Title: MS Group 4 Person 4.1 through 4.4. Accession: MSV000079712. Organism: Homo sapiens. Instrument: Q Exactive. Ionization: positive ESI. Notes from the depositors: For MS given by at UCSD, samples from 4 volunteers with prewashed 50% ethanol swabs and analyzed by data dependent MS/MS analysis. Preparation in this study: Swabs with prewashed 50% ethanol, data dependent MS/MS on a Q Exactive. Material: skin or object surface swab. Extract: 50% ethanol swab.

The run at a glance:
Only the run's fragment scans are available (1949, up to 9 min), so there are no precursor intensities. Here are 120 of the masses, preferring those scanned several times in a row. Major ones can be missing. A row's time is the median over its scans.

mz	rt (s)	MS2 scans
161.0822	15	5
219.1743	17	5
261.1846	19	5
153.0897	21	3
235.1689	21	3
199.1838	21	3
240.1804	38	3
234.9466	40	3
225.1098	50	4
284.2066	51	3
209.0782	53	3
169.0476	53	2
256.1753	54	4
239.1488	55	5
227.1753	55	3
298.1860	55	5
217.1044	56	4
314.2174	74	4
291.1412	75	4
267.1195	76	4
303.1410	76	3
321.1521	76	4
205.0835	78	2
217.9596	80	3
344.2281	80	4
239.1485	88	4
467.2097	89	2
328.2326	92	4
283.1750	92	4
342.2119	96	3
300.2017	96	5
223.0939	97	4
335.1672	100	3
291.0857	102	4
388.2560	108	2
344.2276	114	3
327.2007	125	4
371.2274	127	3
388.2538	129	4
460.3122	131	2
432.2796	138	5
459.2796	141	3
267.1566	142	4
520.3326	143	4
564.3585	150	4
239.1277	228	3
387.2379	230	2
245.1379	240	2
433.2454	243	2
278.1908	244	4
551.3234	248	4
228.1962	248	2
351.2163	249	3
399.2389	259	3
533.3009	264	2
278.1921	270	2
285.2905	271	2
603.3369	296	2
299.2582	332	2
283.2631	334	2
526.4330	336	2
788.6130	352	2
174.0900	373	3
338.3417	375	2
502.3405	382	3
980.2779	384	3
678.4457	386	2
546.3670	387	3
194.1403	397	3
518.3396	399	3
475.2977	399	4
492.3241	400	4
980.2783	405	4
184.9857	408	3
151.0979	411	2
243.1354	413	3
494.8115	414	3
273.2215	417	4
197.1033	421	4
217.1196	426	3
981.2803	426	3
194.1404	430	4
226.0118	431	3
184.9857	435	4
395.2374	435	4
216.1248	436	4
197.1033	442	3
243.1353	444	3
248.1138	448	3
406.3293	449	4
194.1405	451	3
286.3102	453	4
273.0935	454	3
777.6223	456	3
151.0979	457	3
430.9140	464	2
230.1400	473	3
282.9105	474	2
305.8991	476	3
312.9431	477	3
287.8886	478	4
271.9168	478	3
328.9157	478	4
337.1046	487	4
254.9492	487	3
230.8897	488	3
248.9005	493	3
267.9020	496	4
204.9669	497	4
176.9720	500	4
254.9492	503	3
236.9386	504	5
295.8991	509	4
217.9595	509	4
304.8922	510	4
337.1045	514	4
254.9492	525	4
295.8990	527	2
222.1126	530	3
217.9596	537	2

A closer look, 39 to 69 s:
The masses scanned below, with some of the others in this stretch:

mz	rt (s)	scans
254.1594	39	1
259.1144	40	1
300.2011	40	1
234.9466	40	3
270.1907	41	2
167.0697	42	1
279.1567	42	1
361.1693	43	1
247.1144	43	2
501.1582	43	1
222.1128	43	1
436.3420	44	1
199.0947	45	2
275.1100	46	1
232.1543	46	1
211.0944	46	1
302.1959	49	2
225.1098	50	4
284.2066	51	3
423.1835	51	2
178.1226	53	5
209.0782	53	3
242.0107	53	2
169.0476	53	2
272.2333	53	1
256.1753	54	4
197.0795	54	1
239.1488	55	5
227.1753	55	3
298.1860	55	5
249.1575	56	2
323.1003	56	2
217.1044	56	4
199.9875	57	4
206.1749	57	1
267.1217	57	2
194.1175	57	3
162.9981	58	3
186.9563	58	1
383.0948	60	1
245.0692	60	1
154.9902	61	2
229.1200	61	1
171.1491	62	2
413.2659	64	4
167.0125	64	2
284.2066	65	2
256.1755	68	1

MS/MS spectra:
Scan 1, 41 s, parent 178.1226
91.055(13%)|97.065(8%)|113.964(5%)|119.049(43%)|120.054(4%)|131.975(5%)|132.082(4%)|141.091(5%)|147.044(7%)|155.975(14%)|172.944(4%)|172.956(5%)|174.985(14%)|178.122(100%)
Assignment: Best ion formula, uncertain: C11H16NO+. Estimated probability 0.87.
Peak assignments:
91.055 C7H7+ (C4H9NO lost)
97.065 C6H9O+ (C5H7N lost)
119.049 C8H7O+ (C3H9N lost)
178.122 C11H16NO+ (precursor)

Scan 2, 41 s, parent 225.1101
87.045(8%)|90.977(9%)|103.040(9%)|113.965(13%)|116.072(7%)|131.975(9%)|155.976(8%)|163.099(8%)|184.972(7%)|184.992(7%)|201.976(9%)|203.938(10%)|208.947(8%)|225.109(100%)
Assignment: Best ion formula, uncertain: C10H18NaO4+. A better scan would help confirm this.

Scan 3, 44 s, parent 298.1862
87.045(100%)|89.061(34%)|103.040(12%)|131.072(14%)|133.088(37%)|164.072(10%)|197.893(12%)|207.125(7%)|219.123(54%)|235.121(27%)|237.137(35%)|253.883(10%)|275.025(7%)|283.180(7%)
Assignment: Ion formula C12H28NO7+; adduct and structure open. A better scan would help confirm this.

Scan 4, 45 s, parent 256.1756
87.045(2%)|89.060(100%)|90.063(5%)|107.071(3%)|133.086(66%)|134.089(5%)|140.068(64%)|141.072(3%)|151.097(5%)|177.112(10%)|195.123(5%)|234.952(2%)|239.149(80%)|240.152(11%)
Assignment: [M+NH4]+ of C10H22O6, probably pentaethylene glycol, OCCOCCOCCOCCOCCO. Estimated probability 0.89.
Peak assignments:
89.060 C4H9O2+
151.097 C6H15O4+ (C4H11NO2 lost)
177.112 C8H17O4+
195.123 C8H19O5+ (C2H7NO lost)
239.149 C10H23O6+ (NH3 lost)
Structure candidates for C10H22O6 [M+NH4]+, most likely first:
pentaethylene glycol, OCCOCCOCCOCCOCCO (0.89)
none of these (0.11)

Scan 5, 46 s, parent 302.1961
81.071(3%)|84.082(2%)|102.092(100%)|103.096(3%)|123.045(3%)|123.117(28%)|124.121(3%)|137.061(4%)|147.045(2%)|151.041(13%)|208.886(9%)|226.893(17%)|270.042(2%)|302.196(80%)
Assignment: Tentatively CC1(C)CC(OC(=O)CCC(=O)O)CC(C)(C)N1CCO (C15H27NO5, [M+H]+). Estimated probability 0.62.
Peak assignments:
102.092 C5H12NO+
123.117 C9H15+ (C6H13NO5 lost)
302.196 C15H28NO5+ (precursor)
Structure candidates for C15H27NO5 [M+H]+, most likely first:
CC1(C)CC(OC(=O)CCC(=O)O)CC(C)(C)N1CCO (0.62)
CC1(C)CC(O)CC(C)(C)N1CCOC(=O)CCC(=O)O (0.05)
CCON1C(C)(C)CC(OC(=O)CCC(=O)O)CC1(C)C (0.04)
CC(O)N1C(C)(C)CC(OC(=O)CCC(=O)O)CC1(C)C (0.03)
none of these (0.26)

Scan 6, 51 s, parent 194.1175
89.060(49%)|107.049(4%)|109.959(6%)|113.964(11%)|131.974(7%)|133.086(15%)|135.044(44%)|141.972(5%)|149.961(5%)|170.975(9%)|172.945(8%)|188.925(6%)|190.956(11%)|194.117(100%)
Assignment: Best ion formula, uncertain: C11H16NO2+. A better scan would help confirm this. Estimated probability 0.89.
Peak assignments:
107.049 C7H7O+ (C4H9NO lost)
135.044 C8H7O2+ (C3H9N lost)
194.117 C11H16NO2+ (precursor)

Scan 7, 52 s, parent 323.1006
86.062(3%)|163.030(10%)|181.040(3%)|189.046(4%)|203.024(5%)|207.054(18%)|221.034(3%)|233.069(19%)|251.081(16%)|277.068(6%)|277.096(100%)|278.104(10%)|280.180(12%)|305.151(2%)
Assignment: Reads as metal adduct ion. Estimated probability 0.51.

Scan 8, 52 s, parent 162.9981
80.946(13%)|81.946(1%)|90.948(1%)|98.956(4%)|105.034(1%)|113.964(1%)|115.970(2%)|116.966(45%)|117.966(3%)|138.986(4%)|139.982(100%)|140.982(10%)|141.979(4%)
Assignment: Reads as inorganic or metal-containing ion. Estimated probability 0.80.

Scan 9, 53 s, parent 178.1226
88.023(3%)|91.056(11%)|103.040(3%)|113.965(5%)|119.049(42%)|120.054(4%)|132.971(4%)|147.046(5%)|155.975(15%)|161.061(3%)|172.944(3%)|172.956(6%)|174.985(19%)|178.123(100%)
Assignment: Best ion formula, uncertain: C11H16NO+.

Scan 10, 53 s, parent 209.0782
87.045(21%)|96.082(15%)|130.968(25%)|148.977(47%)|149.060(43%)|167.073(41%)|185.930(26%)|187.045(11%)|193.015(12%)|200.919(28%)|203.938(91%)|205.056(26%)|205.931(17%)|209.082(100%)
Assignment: No confident formula. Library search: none.

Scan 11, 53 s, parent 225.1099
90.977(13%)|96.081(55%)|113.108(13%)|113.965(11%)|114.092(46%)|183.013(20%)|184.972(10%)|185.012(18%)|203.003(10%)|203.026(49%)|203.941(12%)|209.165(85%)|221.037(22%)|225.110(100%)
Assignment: Best ion formula, uncertain: C10H18NaO4+. A better scan would help confirm this. Much of the strong signal is not assigned to this ion.

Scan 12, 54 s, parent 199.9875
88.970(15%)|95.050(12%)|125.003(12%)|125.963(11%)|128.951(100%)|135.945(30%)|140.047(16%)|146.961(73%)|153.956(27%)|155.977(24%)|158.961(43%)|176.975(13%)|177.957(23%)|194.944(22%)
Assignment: Reads as inorganic or metal-containing ion. Estimated probability 0.80.

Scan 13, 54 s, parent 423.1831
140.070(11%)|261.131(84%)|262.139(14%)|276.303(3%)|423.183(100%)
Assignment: Likely formula C16H32O11 ([M+Na]+, ion C16H32NaO11+). Estimated probability 0.78.
Peak assignments:
261.131 C10H22NaO6+ (C6H10O5 lost)
423.183 C16H32NaO11+ (precursor)
Structure candidates for C16H32O11 [M+Na]+, most likely first:
OCCOCCOCCOCCOCCOC1OC(CO)C(O)C(O)C1O (in silico) (0.10)
none of these (0.90)

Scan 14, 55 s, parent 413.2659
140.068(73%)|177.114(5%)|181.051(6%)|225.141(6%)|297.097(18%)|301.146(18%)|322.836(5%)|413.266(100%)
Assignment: Best ion formula, uncertain: C24H38NaO4+. A better scan would help confirm this.

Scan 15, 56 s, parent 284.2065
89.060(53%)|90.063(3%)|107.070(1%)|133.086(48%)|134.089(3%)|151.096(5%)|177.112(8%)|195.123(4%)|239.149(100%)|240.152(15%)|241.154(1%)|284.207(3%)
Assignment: Tentatively 3,6,9,12,15-Pentaoxaheptadecan-1-ol, CCOCCOCCOCCOCCOCCO (C12H26O6, [M+NH4]+). Estimated probability 0.55.
Peak assignments:
89.060 C4H9O2+
151.096 C6H15O4+ (C6H15NO2 lost)
239.149 C10H23O6+ (C2H7N lost)
284.207 C12H30NO6+ (precursor)
Structure candidates for C12H26O6 [M+NH4]+, most likely first:
3,6,9,12,15-Pentaoxaheptadecan-1-ol, CCOCCOCCOCCOCCOCCO (0.55)
none of these (0.45)

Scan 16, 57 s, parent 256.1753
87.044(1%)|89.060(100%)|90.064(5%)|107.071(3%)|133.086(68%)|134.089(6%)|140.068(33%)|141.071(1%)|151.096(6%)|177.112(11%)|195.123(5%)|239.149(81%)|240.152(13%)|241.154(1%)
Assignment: [M+NH4]+ of C10H22O6, probably pentaethylene glycol, OCCOCCOCCOCCOCCO. Estimated probability 0.90. Class: Organooxygen compounds.
Peak assignments:
89.060 C4H9O2+
151.096 C6H15O4+ (C4H11NO2 lost)
177.112 C8H17O4+
195.123 C8H19O5+ (C2H7NO lost)
239.149 C10H23O6+ (NH3 lost)
Structure candidates for C10H22O6 [M+NH4]+, most likely first:
pentaethylene glycol, OCCOCCOCCOCCOCCO (0.90)
none of these (0.10)

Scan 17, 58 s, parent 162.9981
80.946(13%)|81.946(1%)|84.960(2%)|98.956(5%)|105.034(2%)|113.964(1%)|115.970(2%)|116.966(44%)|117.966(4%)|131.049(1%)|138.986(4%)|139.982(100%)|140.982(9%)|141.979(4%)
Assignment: Reads as inorganic or metal-containing ion. Estimated probability 0.80.

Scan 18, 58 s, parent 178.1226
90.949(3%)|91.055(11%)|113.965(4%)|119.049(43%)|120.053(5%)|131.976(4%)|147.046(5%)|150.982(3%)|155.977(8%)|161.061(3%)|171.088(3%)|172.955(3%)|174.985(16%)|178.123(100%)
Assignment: Best ion formula, uncertain: C11H16NO+. Estimated probability 0.87.
Peak assignments:
91.055 C7H7+ (C4H9NO lost)
119.049 C8H7O+ (C3H9N lost)
178.123 C11H16NO+ (precursor)

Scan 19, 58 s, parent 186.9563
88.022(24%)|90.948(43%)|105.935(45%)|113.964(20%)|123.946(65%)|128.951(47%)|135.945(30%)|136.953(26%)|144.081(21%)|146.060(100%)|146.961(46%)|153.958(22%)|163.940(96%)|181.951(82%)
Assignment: Reads as inorganic or metal-containing ion. Estimated probability 0.80.

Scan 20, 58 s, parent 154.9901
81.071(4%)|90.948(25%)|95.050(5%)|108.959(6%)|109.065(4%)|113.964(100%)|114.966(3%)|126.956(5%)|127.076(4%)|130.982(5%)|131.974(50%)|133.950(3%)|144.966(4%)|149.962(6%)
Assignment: Reads as inorganic or metal-containing ion. Estimated probability 0.80.

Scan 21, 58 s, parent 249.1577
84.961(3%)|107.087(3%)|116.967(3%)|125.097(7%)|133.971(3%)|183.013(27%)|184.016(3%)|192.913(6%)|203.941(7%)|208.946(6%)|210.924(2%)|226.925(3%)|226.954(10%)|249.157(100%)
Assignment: Best ion formula, uncertain: C12H22N2NaO2+. A better scan would help confirm this.

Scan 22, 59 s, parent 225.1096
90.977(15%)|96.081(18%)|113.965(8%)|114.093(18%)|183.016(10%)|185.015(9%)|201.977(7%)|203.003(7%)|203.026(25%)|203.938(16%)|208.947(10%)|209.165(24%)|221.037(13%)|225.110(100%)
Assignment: Best ion formula, uncertain: C10H18NaO4+. Much of the strong signal is not assigned to this ion.

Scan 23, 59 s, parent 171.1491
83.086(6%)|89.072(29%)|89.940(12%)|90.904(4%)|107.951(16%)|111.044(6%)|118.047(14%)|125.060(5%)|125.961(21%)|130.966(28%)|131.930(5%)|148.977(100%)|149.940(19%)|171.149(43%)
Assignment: Best ion formula, uncertain: C9H19N2O+. The call may need more than this one scan. Much of the strong signal is not assigned to this ion.

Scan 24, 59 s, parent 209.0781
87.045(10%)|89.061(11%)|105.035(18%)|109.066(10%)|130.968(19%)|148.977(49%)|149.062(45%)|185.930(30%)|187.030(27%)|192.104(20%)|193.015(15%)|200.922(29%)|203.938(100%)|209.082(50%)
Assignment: Fragments with one fitting formula: 89.061 C4H9O2+. No confident formula. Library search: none.

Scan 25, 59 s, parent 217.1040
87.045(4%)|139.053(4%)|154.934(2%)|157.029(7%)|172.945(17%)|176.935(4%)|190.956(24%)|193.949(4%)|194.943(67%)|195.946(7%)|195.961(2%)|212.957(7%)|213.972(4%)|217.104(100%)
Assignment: Reads as inorganic or metal-containing ion. A better scan would help confirm this. Estimated probability 0.77.

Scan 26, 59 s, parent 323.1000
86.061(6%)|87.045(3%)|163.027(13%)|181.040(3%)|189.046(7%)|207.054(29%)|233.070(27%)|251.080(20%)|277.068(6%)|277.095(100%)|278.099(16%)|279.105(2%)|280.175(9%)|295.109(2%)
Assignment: Reads as metal adduct ion. Estimated probability 0.51.

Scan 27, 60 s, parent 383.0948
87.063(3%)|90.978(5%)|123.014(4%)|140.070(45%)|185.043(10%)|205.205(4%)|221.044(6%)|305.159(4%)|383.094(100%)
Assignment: Ion formula C15H20NaO10+; adduct and structure open. A better scan would help confirm this.

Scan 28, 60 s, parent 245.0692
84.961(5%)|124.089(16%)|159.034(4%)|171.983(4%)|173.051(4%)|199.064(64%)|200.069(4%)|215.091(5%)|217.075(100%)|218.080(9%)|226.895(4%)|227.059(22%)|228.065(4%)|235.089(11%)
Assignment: Reads as metal adduct ion. Estimated probability 0.85.

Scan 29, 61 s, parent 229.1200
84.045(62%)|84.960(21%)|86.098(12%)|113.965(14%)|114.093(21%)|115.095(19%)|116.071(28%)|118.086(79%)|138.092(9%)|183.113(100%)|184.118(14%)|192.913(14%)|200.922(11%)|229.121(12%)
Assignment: Fragments with one fitting formula: 138.092 C8H12NO+, 118.086 C5H12NO2+, 116.071 C5H10NO2+, 84.045 C4H6NO+. Possible markers: 84.045 (glutamate or glutamine fragment). No confident formula. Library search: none.

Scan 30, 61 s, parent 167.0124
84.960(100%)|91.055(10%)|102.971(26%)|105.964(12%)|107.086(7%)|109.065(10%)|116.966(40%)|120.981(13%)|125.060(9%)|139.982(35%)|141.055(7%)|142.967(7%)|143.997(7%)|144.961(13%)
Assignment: Reads as inorganic or metal-containing ion. Estimated probability 0.80.

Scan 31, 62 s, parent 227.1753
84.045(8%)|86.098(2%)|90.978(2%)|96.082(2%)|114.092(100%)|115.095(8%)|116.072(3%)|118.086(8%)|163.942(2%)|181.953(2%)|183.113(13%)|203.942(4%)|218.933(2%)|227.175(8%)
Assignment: Ion formula C12H23N2O2+; adduct and structure open. A better scan would help confirm this. Estimated probability 0.95.
Peak assignments:
84.045 C4H6NO+ (C8H17NO lost)
114.092 C6H12NO+ (C6H11NO lost)
118.086 C5H12NO2+ (C7H11N lost)
183.113 C9H15N2O2+ (C3H8 lost)
227.175 C12H23N2O2+ (precursor)

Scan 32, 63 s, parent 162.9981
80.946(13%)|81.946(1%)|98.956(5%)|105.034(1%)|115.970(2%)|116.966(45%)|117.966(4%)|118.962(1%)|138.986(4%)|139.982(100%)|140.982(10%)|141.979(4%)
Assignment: Reads as inorganic or metal-containing ion. Estimated probability 0.80.

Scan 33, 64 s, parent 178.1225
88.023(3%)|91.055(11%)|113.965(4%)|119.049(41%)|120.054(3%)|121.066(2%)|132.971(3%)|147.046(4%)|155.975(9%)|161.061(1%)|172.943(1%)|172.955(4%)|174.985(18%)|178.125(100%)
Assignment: Precursor loses C3H9N to 119.049. Fragments with one fitting formula: 91.055 C7H7+. Possible markers: 91.055 (benzyl or tropylium). No confident formula. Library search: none.

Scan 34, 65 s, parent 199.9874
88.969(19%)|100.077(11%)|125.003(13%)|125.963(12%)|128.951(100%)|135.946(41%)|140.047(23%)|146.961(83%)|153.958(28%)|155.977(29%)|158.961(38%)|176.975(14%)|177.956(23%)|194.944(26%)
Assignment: Reads as inorganic or metal-containing ion. Estimated probability 0.80.

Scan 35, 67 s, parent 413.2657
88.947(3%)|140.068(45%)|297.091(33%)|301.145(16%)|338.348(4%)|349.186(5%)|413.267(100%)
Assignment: Best ion formula, uncertain: C24H38NaO4+. A better scan would help confirm this.

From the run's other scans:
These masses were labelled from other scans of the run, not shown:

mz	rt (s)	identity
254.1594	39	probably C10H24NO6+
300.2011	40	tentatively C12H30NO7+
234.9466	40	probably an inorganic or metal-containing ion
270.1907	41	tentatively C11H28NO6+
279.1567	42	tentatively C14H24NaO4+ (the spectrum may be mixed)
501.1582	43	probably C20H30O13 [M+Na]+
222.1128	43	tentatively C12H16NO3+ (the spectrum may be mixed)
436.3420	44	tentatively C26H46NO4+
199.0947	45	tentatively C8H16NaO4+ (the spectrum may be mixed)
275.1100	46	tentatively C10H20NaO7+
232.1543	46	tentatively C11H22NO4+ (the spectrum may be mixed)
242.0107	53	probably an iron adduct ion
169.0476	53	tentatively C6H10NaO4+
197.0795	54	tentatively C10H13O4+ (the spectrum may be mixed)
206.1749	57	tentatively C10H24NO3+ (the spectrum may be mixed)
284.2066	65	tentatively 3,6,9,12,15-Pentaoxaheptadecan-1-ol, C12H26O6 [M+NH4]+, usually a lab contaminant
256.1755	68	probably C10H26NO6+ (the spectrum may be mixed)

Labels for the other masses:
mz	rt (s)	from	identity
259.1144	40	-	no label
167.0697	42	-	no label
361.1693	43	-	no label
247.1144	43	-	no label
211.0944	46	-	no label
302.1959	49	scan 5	tentatively CC1(C)CC(OC(=O)CCC(=O)O)CC(C)(C)N1CCO, C15H27NO5 [M+H]+, usually a lab contaminant
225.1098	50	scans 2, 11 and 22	tentatively C10H18NaO4+
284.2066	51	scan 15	tentatively 3,6,9,12,15-Pentaoxaheptadecan-1-ol, C12H26O6 [M+NH4]+, usually a lab contaminant
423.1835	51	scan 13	probably C16H32O11 [M+Na]+
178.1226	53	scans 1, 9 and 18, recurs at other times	tentatively C11H16NO+ (perhaps background, or a peak's tail)
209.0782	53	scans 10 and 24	no label
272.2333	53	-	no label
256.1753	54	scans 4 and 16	likely pentaethylene glycol, C10H22O6 [M+NH4]+, usually a lab contaminant
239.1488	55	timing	probably [M+H]+ of the molecule that gives 256.1753 (likely pentaethylene glycol), usually a lab contaminant
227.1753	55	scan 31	probably C12H23N2O2+
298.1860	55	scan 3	probably C12H28NO7+
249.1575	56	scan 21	tentatively C12H22N2NaO2+
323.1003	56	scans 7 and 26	probably a metal adduct ion
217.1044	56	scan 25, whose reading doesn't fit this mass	no label
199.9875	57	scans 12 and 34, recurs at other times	probably an inorganic or metal-containing ion (perhaps background, or a peak's tail)
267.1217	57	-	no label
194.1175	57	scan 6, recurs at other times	tentatively C11H16NO2+ (perhaps background, or a peak's tail)
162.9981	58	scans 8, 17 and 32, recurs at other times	probably an inorganic or metal-containing ion (perhaps background, or a peak's tail)
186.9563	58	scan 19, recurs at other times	probably an inorganic or metal-containing ion (perhaps background, or a peak's tail)
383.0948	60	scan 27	probably C15H20NaO10+
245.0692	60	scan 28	probably a metal adduct ion
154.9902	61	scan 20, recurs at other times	probably an inorganic or metal-containing ion (perhaps background, or a peak's tail)
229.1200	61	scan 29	no label
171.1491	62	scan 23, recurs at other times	tentatively C9H19N2O+ (the spectrum may be mixed) (perhaps background, or a peak's tail)
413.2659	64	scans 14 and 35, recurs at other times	tentatively C24H38NaO4+ (perhaps background, or a peak's tail)
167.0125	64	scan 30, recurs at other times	probably an inorganic or metal-containing ion (perhaps background, or a peak's tail)

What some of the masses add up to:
- At 54 s, 2 masses probably come from one molecule, likely pentaethylene glycol (C10H22O6), usually a lab contaminant: 256.1753 [M+NH4]+ and 239.1488 [M+H]+.